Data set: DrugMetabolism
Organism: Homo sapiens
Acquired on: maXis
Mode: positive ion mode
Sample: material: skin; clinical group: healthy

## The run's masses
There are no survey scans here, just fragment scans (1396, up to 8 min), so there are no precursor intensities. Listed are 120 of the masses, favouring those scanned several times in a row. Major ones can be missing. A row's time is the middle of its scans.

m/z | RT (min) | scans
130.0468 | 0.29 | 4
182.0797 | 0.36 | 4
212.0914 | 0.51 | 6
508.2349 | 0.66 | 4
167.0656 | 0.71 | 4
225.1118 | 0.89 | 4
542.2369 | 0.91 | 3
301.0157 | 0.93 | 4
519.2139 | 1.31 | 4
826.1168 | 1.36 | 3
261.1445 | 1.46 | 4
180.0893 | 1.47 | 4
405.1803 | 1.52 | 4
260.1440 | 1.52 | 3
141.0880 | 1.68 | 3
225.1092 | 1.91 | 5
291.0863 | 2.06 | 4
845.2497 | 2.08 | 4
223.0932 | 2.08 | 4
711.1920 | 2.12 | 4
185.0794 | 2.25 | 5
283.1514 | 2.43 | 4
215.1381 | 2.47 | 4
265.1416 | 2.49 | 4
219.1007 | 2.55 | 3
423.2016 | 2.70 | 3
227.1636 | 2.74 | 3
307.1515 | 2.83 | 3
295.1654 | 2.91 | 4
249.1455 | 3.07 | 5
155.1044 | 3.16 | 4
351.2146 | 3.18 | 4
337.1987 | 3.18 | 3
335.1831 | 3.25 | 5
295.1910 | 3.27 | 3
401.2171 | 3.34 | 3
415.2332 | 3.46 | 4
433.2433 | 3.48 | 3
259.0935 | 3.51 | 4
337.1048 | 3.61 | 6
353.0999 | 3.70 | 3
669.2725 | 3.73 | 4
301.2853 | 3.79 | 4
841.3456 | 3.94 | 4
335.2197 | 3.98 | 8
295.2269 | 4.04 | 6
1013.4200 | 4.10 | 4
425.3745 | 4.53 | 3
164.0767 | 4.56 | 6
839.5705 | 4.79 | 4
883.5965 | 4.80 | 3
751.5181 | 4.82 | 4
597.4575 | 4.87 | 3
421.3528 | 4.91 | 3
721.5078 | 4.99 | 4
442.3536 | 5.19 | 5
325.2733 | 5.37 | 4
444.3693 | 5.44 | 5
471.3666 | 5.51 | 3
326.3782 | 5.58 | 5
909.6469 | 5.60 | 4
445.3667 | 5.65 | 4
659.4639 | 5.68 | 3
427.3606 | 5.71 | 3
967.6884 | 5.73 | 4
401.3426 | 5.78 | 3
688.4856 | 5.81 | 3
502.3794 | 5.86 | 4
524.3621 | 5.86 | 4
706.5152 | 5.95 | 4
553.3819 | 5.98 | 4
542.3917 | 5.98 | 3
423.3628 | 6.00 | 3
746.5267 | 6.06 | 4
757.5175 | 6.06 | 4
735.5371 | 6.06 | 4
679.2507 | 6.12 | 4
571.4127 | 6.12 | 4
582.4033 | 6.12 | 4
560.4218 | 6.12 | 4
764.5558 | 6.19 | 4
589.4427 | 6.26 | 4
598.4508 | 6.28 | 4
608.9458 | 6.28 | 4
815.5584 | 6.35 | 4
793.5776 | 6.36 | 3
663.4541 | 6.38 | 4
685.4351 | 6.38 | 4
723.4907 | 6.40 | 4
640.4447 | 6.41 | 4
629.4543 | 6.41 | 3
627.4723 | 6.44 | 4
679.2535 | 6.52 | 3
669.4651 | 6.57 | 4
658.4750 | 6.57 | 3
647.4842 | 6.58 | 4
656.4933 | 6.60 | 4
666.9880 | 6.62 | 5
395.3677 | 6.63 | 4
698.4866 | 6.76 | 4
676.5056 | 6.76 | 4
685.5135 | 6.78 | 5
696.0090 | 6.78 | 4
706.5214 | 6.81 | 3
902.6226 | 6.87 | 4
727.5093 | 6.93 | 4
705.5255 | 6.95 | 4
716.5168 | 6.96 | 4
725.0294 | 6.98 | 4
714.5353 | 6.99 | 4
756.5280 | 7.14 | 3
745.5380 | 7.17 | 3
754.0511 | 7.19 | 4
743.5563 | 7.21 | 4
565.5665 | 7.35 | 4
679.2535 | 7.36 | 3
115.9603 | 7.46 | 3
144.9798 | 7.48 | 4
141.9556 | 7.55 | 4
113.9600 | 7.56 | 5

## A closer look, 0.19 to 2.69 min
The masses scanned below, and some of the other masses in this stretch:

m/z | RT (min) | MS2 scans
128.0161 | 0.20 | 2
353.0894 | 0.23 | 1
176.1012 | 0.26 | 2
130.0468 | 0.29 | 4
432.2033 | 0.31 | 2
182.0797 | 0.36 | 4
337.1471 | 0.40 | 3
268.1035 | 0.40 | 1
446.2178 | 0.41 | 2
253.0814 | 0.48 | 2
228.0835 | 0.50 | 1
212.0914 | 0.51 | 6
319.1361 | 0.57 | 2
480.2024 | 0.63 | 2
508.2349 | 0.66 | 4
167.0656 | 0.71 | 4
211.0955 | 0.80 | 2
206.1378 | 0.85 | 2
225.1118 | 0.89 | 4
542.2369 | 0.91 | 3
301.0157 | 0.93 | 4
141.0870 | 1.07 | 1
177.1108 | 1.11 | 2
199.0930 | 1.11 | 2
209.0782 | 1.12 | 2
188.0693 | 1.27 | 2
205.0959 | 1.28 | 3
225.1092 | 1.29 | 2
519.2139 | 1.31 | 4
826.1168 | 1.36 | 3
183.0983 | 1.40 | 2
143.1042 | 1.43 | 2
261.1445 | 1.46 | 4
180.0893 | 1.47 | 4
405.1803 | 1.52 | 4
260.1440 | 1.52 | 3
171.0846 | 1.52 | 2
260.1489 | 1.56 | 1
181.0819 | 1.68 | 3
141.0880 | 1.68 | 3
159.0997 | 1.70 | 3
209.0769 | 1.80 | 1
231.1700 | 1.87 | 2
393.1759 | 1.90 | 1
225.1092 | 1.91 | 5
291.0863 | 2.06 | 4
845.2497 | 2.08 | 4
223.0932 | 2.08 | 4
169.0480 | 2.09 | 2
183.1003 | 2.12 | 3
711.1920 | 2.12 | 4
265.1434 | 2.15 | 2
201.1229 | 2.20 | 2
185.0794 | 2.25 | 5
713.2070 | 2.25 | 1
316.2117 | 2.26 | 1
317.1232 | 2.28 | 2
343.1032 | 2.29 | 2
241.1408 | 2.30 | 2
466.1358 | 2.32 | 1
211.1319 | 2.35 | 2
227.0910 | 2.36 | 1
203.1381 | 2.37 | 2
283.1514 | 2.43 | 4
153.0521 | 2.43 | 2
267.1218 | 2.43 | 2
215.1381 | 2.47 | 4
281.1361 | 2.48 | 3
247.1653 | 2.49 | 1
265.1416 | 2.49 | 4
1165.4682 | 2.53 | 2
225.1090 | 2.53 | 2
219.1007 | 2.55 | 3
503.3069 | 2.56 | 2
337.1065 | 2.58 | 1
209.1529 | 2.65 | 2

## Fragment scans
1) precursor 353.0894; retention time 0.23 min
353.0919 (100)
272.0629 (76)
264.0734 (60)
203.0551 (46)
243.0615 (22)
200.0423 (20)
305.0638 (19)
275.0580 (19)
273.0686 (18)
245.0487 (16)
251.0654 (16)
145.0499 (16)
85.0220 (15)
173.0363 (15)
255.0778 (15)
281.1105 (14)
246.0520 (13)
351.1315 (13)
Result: Formula only (level 4): C20H11F3N2O, [M+H]+.
Assigned peaks:
246.0520 C14H7F3N+ (loss of C6H5NO)
255.0778 C19H11O+ (loss of CHF3N2)
275.0580 C17H8FN2O+ (loss of C3H4F2)
353.0919 C20H12F3N2O+ (precursor)

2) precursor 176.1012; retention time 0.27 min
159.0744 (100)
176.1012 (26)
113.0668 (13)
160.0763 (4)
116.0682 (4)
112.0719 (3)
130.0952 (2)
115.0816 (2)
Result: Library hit: Citrulline; C6H13N3O3; [M+H]+; NC(=O)NCCCC(N)C(=O)O. Belongs to Organic acids and derivatives / Carboxylic acids and derivatives.
Assigned peaks:
130.0952 C5H12N3O+ (loss of CH2O2)
159.0744 C6H11N2O3+ (loss of NH3)
176.1012 C6H14N3O3+ (precursor)

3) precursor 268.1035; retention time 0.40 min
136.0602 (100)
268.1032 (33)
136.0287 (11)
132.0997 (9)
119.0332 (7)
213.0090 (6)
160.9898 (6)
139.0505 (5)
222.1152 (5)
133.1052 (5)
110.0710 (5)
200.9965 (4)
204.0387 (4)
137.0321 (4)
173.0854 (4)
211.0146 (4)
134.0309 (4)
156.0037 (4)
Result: Likely formula C10H13N5O4 ([M+H]+, ion C10H14N5O4+). Class: Purine nucleosides.
Structure candidates for C10H13N5O4 [M+H]+, most likely first:
Adenosine, Nc1ncnc2c1ncn2C1OC(CO)C(O)C1O (0.16)
2-(hydroxymethyl)-5-(2-imino-1H-purin-9-yl)oxolane-3,4-diol, N=c1nc2c(c[nH]1)ncn2C1OC(CO)C(O)C1O (0.03)
other (0.81)
Assigned peaks:
110.0710 C5H8N3+ (loss of C5H6N2O4)
139.0505 C6H7N2O2+ (loss of C4H7N3O2)
204.0387 C9H6N3O3+
268.1032 C10H14N5O4+ (precursor)

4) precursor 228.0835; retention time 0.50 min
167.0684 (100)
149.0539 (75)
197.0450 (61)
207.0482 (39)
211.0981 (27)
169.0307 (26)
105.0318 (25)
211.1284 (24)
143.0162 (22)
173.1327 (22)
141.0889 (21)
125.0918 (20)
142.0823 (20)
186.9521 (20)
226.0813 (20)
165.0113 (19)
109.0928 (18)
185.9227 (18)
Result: Losses from the precursor: C3H2O3 to 142.0823.

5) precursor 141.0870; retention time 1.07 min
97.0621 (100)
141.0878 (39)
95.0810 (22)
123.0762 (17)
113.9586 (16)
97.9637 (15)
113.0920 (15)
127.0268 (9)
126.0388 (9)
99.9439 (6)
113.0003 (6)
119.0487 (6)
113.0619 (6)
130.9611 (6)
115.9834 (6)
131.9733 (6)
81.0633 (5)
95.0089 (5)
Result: Ion formula probably C6H14NaO2+. A better scan would help confirm this.
Structure candidates for C6H14O2 [M+Na]+, most likely first:
2-Butoxyethanol, CCCCOCCO (0.13)
other (0.87)
Assigned peaks:
97.0621 C4H10NaO+ (loss of C2H4O)
123.0762 C6H12NaO+ (loss of H2O)
141.0878 C6H14NaO2+ (precursor)

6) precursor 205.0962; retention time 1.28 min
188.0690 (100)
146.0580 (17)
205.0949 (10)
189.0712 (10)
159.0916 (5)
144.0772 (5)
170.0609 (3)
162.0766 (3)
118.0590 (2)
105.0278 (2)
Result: The ion is C11H13N2O2+. Class: Indoles and derivatives.
Assigned peaks:
146.0580 C9H8NO+ (loss of C2H5NO)
159.0916 C10H11N2+ (loss of CH2O2)
188.0690 C11H10NO2+ (loss of NH3)
205.0949 C11H13N2O2+ (precursor)

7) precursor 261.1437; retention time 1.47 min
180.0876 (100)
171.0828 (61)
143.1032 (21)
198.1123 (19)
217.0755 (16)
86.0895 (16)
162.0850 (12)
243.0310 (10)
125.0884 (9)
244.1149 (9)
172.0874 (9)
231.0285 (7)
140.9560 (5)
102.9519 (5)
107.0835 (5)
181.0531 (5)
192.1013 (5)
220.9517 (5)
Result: The ion is C11H21N2O5+. A better scan would help confirm this.

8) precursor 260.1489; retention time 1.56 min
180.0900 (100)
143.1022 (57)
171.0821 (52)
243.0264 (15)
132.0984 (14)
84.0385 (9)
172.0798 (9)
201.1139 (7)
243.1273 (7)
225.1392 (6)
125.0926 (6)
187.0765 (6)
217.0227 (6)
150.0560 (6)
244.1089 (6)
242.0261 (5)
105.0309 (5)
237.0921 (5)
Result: Ion formula probably C12H22NO5+. This spectrum alone may not be enough to confirm it. Some main peaks are unassigned, so the spectrum may be mixed.

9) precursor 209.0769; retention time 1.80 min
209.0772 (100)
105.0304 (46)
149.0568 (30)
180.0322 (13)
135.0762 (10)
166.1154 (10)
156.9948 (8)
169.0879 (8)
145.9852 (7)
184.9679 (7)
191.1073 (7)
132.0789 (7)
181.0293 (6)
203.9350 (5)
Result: Ion formula probably C9H14NaO4+. A better scan would help confirm this.
Assigned peaks:
105.0304 C5H6NaO+ (loss of C4H8O3)
135.0762 C7H12NaO+ (loss of C2H2O3)
149.0568 C7H10NaO2+ (loss of C2H4O2)
209.0772 C9H14NaO4+ (precursor)

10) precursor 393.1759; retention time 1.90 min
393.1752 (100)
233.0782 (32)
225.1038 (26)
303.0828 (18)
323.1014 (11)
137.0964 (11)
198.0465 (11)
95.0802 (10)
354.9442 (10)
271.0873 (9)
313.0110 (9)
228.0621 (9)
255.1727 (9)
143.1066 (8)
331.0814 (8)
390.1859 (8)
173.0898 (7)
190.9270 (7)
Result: Formula candidates: C21H24F3N2O2+, score 0.14.

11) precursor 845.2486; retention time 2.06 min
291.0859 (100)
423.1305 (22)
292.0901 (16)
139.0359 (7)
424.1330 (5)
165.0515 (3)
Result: The ion is C40H45O20+. Class: Flavonoids.
Assigned peaks:
291.0859 C15H15O6+

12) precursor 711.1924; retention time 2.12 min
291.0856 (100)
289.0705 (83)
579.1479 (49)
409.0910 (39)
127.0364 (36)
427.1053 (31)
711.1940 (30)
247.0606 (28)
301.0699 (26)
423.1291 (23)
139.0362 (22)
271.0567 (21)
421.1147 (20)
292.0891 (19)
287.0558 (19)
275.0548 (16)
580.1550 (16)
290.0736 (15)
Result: Likely formula C35H34O16 ([M+H]+, ion C35H35O16+). Class: Flavonoids.
Structure candidates for C35H34O16 [M+H]+, most likely first:
Oc1cc(O)c2c(c1)OC(c1ccc(O)c(O)c1)C(OC1OCC(O)C(O)C1O)C2c1c(O)cc(O)c2c1OC(c1ccc(O)c(O)c1)C(O)C2 (in silico) (0.09)
Oc1cc(O)c2c(c1)OC(c1ccc(O)c(O)c1)C(O)C2c1c(OC2OCC(O)C(O)C2O)cc(O)c2c1OC(c1ccc(O)c(O)c1)C(O)C2 (0.07)
other (0.84)
Assigned peaks:
247.0606 C13H11O5+
271.0567 C15H11O5+
275.0548 C14H11O6+
287.0558 C15H11O6+
289.0705 C15H13O6+
291.0856 C15H15O6+
301.0699 C16H13O6+
409.0910 C22H17O8+
427.1053 C15H23O14+
579.1479 C30H27O12+ (loss of C5H8O4)
711.1940 C35H35O16+ (precursor)

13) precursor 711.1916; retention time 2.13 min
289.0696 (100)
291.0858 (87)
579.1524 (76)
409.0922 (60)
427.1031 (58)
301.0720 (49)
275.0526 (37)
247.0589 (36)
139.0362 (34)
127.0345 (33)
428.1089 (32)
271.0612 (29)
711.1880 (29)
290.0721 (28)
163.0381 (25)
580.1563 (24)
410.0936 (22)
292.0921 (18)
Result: Likely formula C35H34O16 ([M+H]+, ion C35H35O16+). Class: Flavonoids.
Structure candidates for C35H34O16 [M+H]+, most likely first:
Oc1cc(O)c2c(c1)OC(c1ccc(O)c(O)c1)C(OC1OCC(O)C(O)C1O)C2c1c(O)cc(O)c2c1OC(c1ccc(O)c(O)c1)C(O)C2 (in silico) (0.09)
Oc1cc(O)c2c(c1)OC(c1ccc(O)c(O)c1)C(O)C2c1c(OC2OCC(O)C(O)C2O)cc(O)c2c1OC(c1ccc(O)c(O)c1)C(O)C2 (0.07)
other (0.84)
Assigned peaks:
163.0381 C9H7O3+
247.0589 C13H11O5+
271.0612 C15H11O5+
275.0526 C14H11O6+
289.0696 C15H13O6+
291.0858 C15H15O6+
579.1524 C30H27O12+ (loss of C5H8O4)
711.1880 C35H35O16+ (precursor)

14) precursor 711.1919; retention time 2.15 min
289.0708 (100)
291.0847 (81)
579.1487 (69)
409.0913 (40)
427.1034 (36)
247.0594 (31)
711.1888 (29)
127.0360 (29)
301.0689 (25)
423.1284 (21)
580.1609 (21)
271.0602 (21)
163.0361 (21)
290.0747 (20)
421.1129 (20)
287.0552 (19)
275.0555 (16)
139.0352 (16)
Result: Likely formula C35H34O16 ([M+H]+, ion C35H35O16+). Class: Flavonoids.
Structure candidates for C35H34O16 [M+H]+, most likely first:
Oc1cc(O)c2c(c1)OC(c1ccc(O)c(O)c1)C(OC1OCC(O)C(O)C1O)C2c1c(O)cc(O)c2c1OC(c1ccc(O)c(O)c1)C(O)C2 (in silico) (0.09)
Oc1cc(O)c2c(c1)OC(c1ccc(O)c(O)c1)C(O)C2c1c(OC2OCC(O)C(O)C2O)cc(O)c2c1OC(c1ccc(O)c(O)c1)C(O)C2 (0.07)
other (0.84)
Assigned peaks:
247.0594 C13H11O5+
271.0602 C15H11O5+
275.0555 C14H11O6+
287.0552 C15H11O6+
289.0708 C15H13O6+
291.0847 C15H15O6+
301.0689 C16H13O6+
409.0913 C22H17O8+
579.1487 C30H27O12+ (loss of C5H8O4)
711.1888 C35H35O16+ (precursor)

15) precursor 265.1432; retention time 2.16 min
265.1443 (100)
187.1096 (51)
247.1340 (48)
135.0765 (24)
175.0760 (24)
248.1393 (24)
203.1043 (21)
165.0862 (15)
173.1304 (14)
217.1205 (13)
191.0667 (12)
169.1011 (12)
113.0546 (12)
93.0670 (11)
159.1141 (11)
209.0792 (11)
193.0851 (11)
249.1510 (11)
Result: The ion is C15H21O4+.
Assigned peaks:
169.1011 C13H13+
173.1304 C13H17+ (loss of C2H4O4)
175.0760 C11H11O2+ (loss of C4H10O2)
187.1096 C13H15O+ (loss of C2H6O3)
193.0851 C11H13O3+ (loss of C4H8O)
203.1043 C13H15O2+ (loss of C2H6O2)
209.0792 C11H13O4+ (loss of C4H8)
217.1205 C14H17O2+ (loss of CH4O2)
247.1340 C15H19O3+ (loss of H2O)
265.1443 C15H21O4+ (precursor)

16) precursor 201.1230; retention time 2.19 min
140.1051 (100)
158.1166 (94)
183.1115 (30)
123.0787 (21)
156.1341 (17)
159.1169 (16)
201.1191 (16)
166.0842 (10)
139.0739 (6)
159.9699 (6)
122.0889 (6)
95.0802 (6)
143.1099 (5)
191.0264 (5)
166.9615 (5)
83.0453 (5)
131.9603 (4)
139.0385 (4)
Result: Likely formula C9H16N2O3 ([M+H]+, ion C9H17N2O3+).
Assigned peaks:
123.0787 C8H11O+ (loss of CH6N2O2)
139.0739 C8H11O2+ (loss of CH6N2O)
140.1051 C8H14NO+ (loss of CH3NO2)
158.1166 C8H16NO2+ (loss of HNCO)
166.0842 C9H12NO2+ (loss of H2O + NH3)
183.1115 C9H15N2O2+ (loss of H2O)

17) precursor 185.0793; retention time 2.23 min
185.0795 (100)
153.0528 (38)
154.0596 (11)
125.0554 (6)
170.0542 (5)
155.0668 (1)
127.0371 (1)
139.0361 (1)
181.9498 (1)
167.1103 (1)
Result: Putatively 3,4,5-Trimethoxyphenol (C9H12O4, [M+H]+): COc1cc(O)cc(OC)c1OC. Class: Phenols.
Assigned peaks:
127.0371 C6H7O3+ (loss of C3H6O)
153.0528 C8H9O3+ (loss of CH4O)
185.0795 C9H13O4+ (precursor)

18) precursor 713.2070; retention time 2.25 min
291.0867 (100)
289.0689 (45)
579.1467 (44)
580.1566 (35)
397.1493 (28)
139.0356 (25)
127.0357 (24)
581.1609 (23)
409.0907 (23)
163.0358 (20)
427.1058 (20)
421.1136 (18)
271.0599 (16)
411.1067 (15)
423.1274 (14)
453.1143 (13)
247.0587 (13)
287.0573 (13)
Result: Likely formula C35H36O16 ([M+H]+, ion C35H37O16+).
Assigned peaks:
247.0587 C13H11O5+
271.0599 C15H11O5+
287.0573 C8H15O11+
289.0689 C15H13O6+
291.0867 C15H15O6+
397.1493 C19H25O9+
409.0907 C22H17O8+
411.1067 C22H19O8+
423.1274 C20H23O10+
427.1058 C15H23O14+
453.1143 C24H21O9+
579.1467 C30H27O12+ (loss of C5H10O4)
581.1609 C30H29O12+ (loss of C5H8O4)

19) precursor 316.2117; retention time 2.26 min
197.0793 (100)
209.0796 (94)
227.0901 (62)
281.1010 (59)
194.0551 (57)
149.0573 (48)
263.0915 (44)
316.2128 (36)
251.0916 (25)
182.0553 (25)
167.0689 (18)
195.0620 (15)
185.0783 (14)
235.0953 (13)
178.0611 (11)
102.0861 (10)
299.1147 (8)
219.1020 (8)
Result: Ion formula probably C16H30NO5+. A better scan would help confirm this. Some main peaks are unassigned, so the spectrum may be mixed.

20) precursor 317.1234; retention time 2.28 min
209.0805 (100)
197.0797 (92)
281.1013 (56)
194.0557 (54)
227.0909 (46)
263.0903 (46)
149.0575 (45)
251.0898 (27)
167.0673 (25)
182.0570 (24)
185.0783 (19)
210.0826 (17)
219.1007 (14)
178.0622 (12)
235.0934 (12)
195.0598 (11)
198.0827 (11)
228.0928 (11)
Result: Likely formula C14H20O8 ([M+H]+, ion C14H21O8+).
Assigned peaks:
149.0575 C9H9O2+ (loss of C5H12O6)
185.0783 C9H13O4+ (loss of C5H8O4)
197.0797 C10H13O4+ (loss of C4H8O4)
209.0805 C11H13O4+ (loss of C3H8O4)
219.1007 C13H15O3+
227.0909 C11H15O5+ (loss of C3H6O3)
235.0934 C13H15O4+
251.0898 C13H15O5+
263.0903 C14H15O5+ (loss of 3 H2O)
281.1013 C14H17O6+ (loss of 2 H2O)

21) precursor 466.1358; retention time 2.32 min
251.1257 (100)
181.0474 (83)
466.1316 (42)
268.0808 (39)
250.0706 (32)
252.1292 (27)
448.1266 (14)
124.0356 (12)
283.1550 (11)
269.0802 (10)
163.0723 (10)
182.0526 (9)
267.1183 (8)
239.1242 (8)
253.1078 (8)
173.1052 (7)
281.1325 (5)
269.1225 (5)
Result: Formula candidates: C21H25ClN3O7+, score 0.09. Losses from the precursor: H2O to 448.1266.

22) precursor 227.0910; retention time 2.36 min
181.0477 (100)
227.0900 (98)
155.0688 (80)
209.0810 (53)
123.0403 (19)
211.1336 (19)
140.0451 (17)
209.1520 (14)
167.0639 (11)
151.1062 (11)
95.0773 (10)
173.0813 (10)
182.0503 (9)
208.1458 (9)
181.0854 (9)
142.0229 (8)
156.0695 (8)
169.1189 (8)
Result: Likely formula C11H14O5 ([M+H]+, ion C11H15O5+). Class: Organooxygen compounds.
Structure candidates for C11H14O5 [M+H]+, most likely first:
COc1cc(C(=O)CCO)cc(OC)c1O (0.33)
3-hydroxy-1-(2-hydroxy-4,5-dimethoxyphenyl)propan-1-one, COc1cc(O)c(C(=O)CCO)cc1OC (0.15)
3-hydroxy-1-(3-hydroxy-4,5-dimethoxyphenyl)propan-1-one, COc1cc(C(=O)CCO)cc(O)c1OC (0.06)
3-hydroxy-1-(2-hydroxy-4,6-dimethoxyphenyl)propan-1-one, COc1cc(O)c(C(=O)CCO)c(OC)c1 (0.03)
other (0.43)
Assigned peaks:
155.0688 C8H11O3+ (loss of C3H4O2)
173.0813 C8H13O4+ (loss of C3H2O)
181.0477 C9H9O4+ (loss of C2H6O)
181.0854 C10H13O3+ (loss of CH2O2)
209.0810 C11H13O4+ (loss of H2O)
227.0900 C11H15O5+ (precursor)

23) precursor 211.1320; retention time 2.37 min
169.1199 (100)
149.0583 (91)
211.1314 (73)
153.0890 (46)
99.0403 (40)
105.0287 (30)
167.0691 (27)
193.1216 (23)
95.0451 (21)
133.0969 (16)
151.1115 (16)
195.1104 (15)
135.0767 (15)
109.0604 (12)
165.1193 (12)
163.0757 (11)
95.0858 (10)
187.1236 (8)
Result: Likely formula C12H18O3 ([M+H]+, ion C12H19O3+).
Assigned peaks:
95.0858 C7H11+ (loss of C5H8O3)
149.0583 C9H9O2+
151.1115 C10H15O+ (loss of C2H4O2)
153.0890 C9H13O2+ (loss of C3H6O)
163.0757 C10H11O2+
167.0691 C9H11O3+ (loss of C3H8)
169.1199 C10H17O2+ (loss of C2H2O)
193.1216 C12H17O2+ (loss of H2O)
211.1314 C12H19O3+ (precursor)

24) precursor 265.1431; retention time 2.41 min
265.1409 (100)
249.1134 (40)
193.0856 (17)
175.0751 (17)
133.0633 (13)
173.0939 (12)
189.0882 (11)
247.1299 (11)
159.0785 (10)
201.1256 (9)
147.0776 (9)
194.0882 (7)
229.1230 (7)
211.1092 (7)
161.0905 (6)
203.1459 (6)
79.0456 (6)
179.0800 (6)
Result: The ion is C15H21O4+.
Structure candidates for C15H20O4 [M+H]+, most likely first:
Coronopilin, C=C1C(=O)OC2C1CCC(C)C1(O)CCC(=O)C21C (0.10)
Michelenolide, C=C1C(=O)OC2C1CCC1(C)OC1CCC1(C)OC21 (0.07)
14-Hydroxy-Parthenolide, C=C1C(=O)OC2C1CCC(CO)=CCCC1(C)OC21 (0.06)
other (0.77)
Assigned peaks:
133.0633 C9H9O+ (loss of C6H12O3)
159.0785 C11H11O+ (loss of C4H10O3)
173.0939 C12H13O+ (loss of C3H8O3)
175.0751 C11H11O2+ (loss of C4H10O2)
189.0882 C12H13O2+ (loss of C3H8O2)
193.0856 C11H13O3+ (loss of C4H8O)
201.1256 C14H17O+ (loss of CH2O2 + H2O)
211.1092 C15H15O+ (loss of 3 H2O)
229.1230 C15H17O2+ (loss of 2 H2O)
247.1299 C15H19O3+ (loss of H2O)
249.1134 C14H17O4+ (loss of CH4)
265.1409 C15H21O4+ (precursor)

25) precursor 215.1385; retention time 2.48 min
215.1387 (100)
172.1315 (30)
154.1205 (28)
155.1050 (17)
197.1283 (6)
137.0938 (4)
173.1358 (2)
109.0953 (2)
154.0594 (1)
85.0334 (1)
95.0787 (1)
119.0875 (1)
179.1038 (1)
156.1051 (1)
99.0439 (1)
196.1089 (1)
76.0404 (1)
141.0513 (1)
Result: The ion is C10H19N2O3+.
Assigned peaks:
137.0938 C9H13O+ (loss of CH6N2O2)
154.1205 C9H16NO+ (loss of CH3NO2)
155.1050 C9H15O2+ (loss of CH4N2O)
172.1315 C9H18NO2+ (loss of HNCO)
197.1283 C10H17N2O2+ (loss of H2O)
215.1387 C10H19N2O3+ (precursor)

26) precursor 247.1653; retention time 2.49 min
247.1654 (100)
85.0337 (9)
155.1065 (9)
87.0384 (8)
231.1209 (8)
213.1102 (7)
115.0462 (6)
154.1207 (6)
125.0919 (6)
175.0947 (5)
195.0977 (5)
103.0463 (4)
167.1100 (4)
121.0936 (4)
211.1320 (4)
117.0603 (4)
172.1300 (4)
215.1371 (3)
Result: Losses from the precursor: CH4O to 215.1371.

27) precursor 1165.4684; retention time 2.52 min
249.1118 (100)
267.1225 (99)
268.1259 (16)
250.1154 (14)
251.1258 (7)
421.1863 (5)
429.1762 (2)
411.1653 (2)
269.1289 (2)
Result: The ion is C56H77O26+. Class: Lignan glycosides.
Assigned peaks:
249.1118 C14H17O4+
251.1258 C14H19O4+
267.1225 C14H19O5+

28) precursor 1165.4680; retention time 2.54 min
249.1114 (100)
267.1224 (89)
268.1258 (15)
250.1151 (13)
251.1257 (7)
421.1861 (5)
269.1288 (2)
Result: The ion is C56H77O26+. Class: Lignan glycosides.
Assigned peaks:
249.1114 C14H17O4+
251.1257 C14H19O4+
267.1224 C14H19O5+

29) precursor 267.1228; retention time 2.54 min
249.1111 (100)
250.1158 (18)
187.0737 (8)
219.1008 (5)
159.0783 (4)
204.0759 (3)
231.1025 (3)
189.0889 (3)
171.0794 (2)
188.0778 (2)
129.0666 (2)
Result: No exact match. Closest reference: Citrinin, CC1=c2c(C)c(O)c(C(=O)O)c(O)c2=COC1C ([M+H]+ 251.0914), shifted by +16.0313 (+CH4). Formula C14H18O5, [M+H]+. The formula is firmer than the structure.
Assigned peaks:
159.0783 C11H11O+ (loss of C3H8O4)
187.0737 C12H11O2+
189.0889 C12H13O2+ (loss of C2H6O3)
219.1008 C13H15O3+ (loss of CH4O2)
231.1025 C14H15O3+ (loss of 2 H2O)
249.1111 C14H17O4+ (loss of H2O)

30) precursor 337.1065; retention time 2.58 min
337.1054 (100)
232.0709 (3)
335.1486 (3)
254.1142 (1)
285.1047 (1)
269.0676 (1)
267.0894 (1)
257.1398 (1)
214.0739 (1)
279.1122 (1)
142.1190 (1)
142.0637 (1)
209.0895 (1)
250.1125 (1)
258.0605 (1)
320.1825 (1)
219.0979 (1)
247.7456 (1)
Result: Losses from the precursor: HPO3 to 257.1398.

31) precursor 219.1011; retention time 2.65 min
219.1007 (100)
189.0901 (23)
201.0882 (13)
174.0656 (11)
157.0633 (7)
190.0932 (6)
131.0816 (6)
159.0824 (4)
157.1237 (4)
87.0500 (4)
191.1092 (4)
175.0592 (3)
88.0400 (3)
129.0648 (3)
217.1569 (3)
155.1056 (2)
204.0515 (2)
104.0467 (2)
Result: The ion is C13H15O3+.
Assigned peaks:
157.0633 C11H9O+ (loss of C2H6O2)
189.0901 C12H13O2+ (loss of CH2O)
201.0882 C13H13O2+ (loss of H2O)
219.1007 C13H15O3+ (precursor)

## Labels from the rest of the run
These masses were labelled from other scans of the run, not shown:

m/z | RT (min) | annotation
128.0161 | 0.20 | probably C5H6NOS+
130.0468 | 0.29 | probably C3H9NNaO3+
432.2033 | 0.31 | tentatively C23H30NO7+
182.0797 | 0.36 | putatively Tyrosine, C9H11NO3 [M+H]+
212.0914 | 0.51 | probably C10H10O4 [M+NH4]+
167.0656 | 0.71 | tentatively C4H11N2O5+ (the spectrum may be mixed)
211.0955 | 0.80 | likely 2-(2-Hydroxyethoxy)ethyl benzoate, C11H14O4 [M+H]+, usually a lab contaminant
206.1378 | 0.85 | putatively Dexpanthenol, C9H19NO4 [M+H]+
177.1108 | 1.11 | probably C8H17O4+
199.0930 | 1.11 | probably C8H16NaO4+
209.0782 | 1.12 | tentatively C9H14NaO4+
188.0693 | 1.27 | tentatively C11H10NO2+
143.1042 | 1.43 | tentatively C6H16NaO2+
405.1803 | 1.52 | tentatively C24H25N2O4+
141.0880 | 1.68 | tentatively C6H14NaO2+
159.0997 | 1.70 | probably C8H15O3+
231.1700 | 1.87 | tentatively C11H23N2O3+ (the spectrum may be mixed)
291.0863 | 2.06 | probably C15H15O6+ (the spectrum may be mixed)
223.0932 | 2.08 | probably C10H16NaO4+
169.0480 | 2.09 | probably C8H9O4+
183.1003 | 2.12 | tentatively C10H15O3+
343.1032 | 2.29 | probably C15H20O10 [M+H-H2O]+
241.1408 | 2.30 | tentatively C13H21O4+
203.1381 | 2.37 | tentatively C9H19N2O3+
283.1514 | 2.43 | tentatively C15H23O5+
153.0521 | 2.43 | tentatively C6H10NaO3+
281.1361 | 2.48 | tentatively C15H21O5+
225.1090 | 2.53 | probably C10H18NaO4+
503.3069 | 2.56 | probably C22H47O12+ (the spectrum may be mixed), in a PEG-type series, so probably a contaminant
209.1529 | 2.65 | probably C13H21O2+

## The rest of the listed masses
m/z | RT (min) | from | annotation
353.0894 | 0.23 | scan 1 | probably C20H11F3N2O [M+H]+
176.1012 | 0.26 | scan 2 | putatively Citrulline, C6H13N3O3 [M+H]+
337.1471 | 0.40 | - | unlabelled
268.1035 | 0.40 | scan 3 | probably C10H13N5O4 [M+H]+
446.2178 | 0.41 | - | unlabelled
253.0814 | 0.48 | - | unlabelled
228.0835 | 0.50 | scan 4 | unlabelled
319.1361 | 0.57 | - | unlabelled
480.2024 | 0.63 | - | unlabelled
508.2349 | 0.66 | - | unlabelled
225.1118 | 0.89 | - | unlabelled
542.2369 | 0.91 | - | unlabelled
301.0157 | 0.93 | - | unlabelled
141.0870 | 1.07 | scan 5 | tentatively C6H14NaO2+
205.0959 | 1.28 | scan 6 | C11H13N2O2+
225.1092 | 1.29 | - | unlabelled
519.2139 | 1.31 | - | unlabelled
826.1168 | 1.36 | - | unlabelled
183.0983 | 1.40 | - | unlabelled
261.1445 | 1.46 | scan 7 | probably C11H21N2O5+
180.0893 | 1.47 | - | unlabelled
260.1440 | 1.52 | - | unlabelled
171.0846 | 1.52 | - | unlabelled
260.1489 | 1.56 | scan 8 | tentatively C12H22NO5+ (the spectrum may be mixed)
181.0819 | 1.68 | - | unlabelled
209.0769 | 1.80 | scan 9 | tentatively C9H14NaO4+
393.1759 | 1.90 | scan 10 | unlabelled
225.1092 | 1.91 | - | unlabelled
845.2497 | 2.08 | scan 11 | C40H45O20+
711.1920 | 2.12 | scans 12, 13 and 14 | probably C35H34O16 [M+H]+
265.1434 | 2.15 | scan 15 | C15H21O4+
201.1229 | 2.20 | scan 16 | probably C9H16N2O3 [M+H]+
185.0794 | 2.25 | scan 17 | putatively 3,4,5-Trimethoxyphenol, C9H12O4 [M+H]+
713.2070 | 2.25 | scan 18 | probably C35H36O16 [M+H]+
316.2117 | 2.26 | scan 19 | tentatively C16H30NO5+ (the spectrum may be mixed)
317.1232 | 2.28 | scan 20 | probably C14H20O8 [M+H]+
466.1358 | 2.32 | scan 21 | unlabelled
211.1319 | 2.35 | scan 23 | probably C12H18O3 [M+H]+
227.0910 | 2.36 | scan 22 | probably C11H14O5 [M+H]+
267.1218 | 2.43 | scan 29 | probably C14H18O5 [M+H]+
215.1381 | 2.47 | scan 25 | C10H19N2O3+
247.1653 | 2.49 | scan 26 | unlabelled
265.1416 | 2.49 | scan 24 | C15H21O4+
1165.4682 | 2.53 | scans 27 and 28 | C56H77O26+
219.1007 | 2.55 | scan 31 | C13H15O3+
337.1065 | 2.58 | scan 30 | unlabelled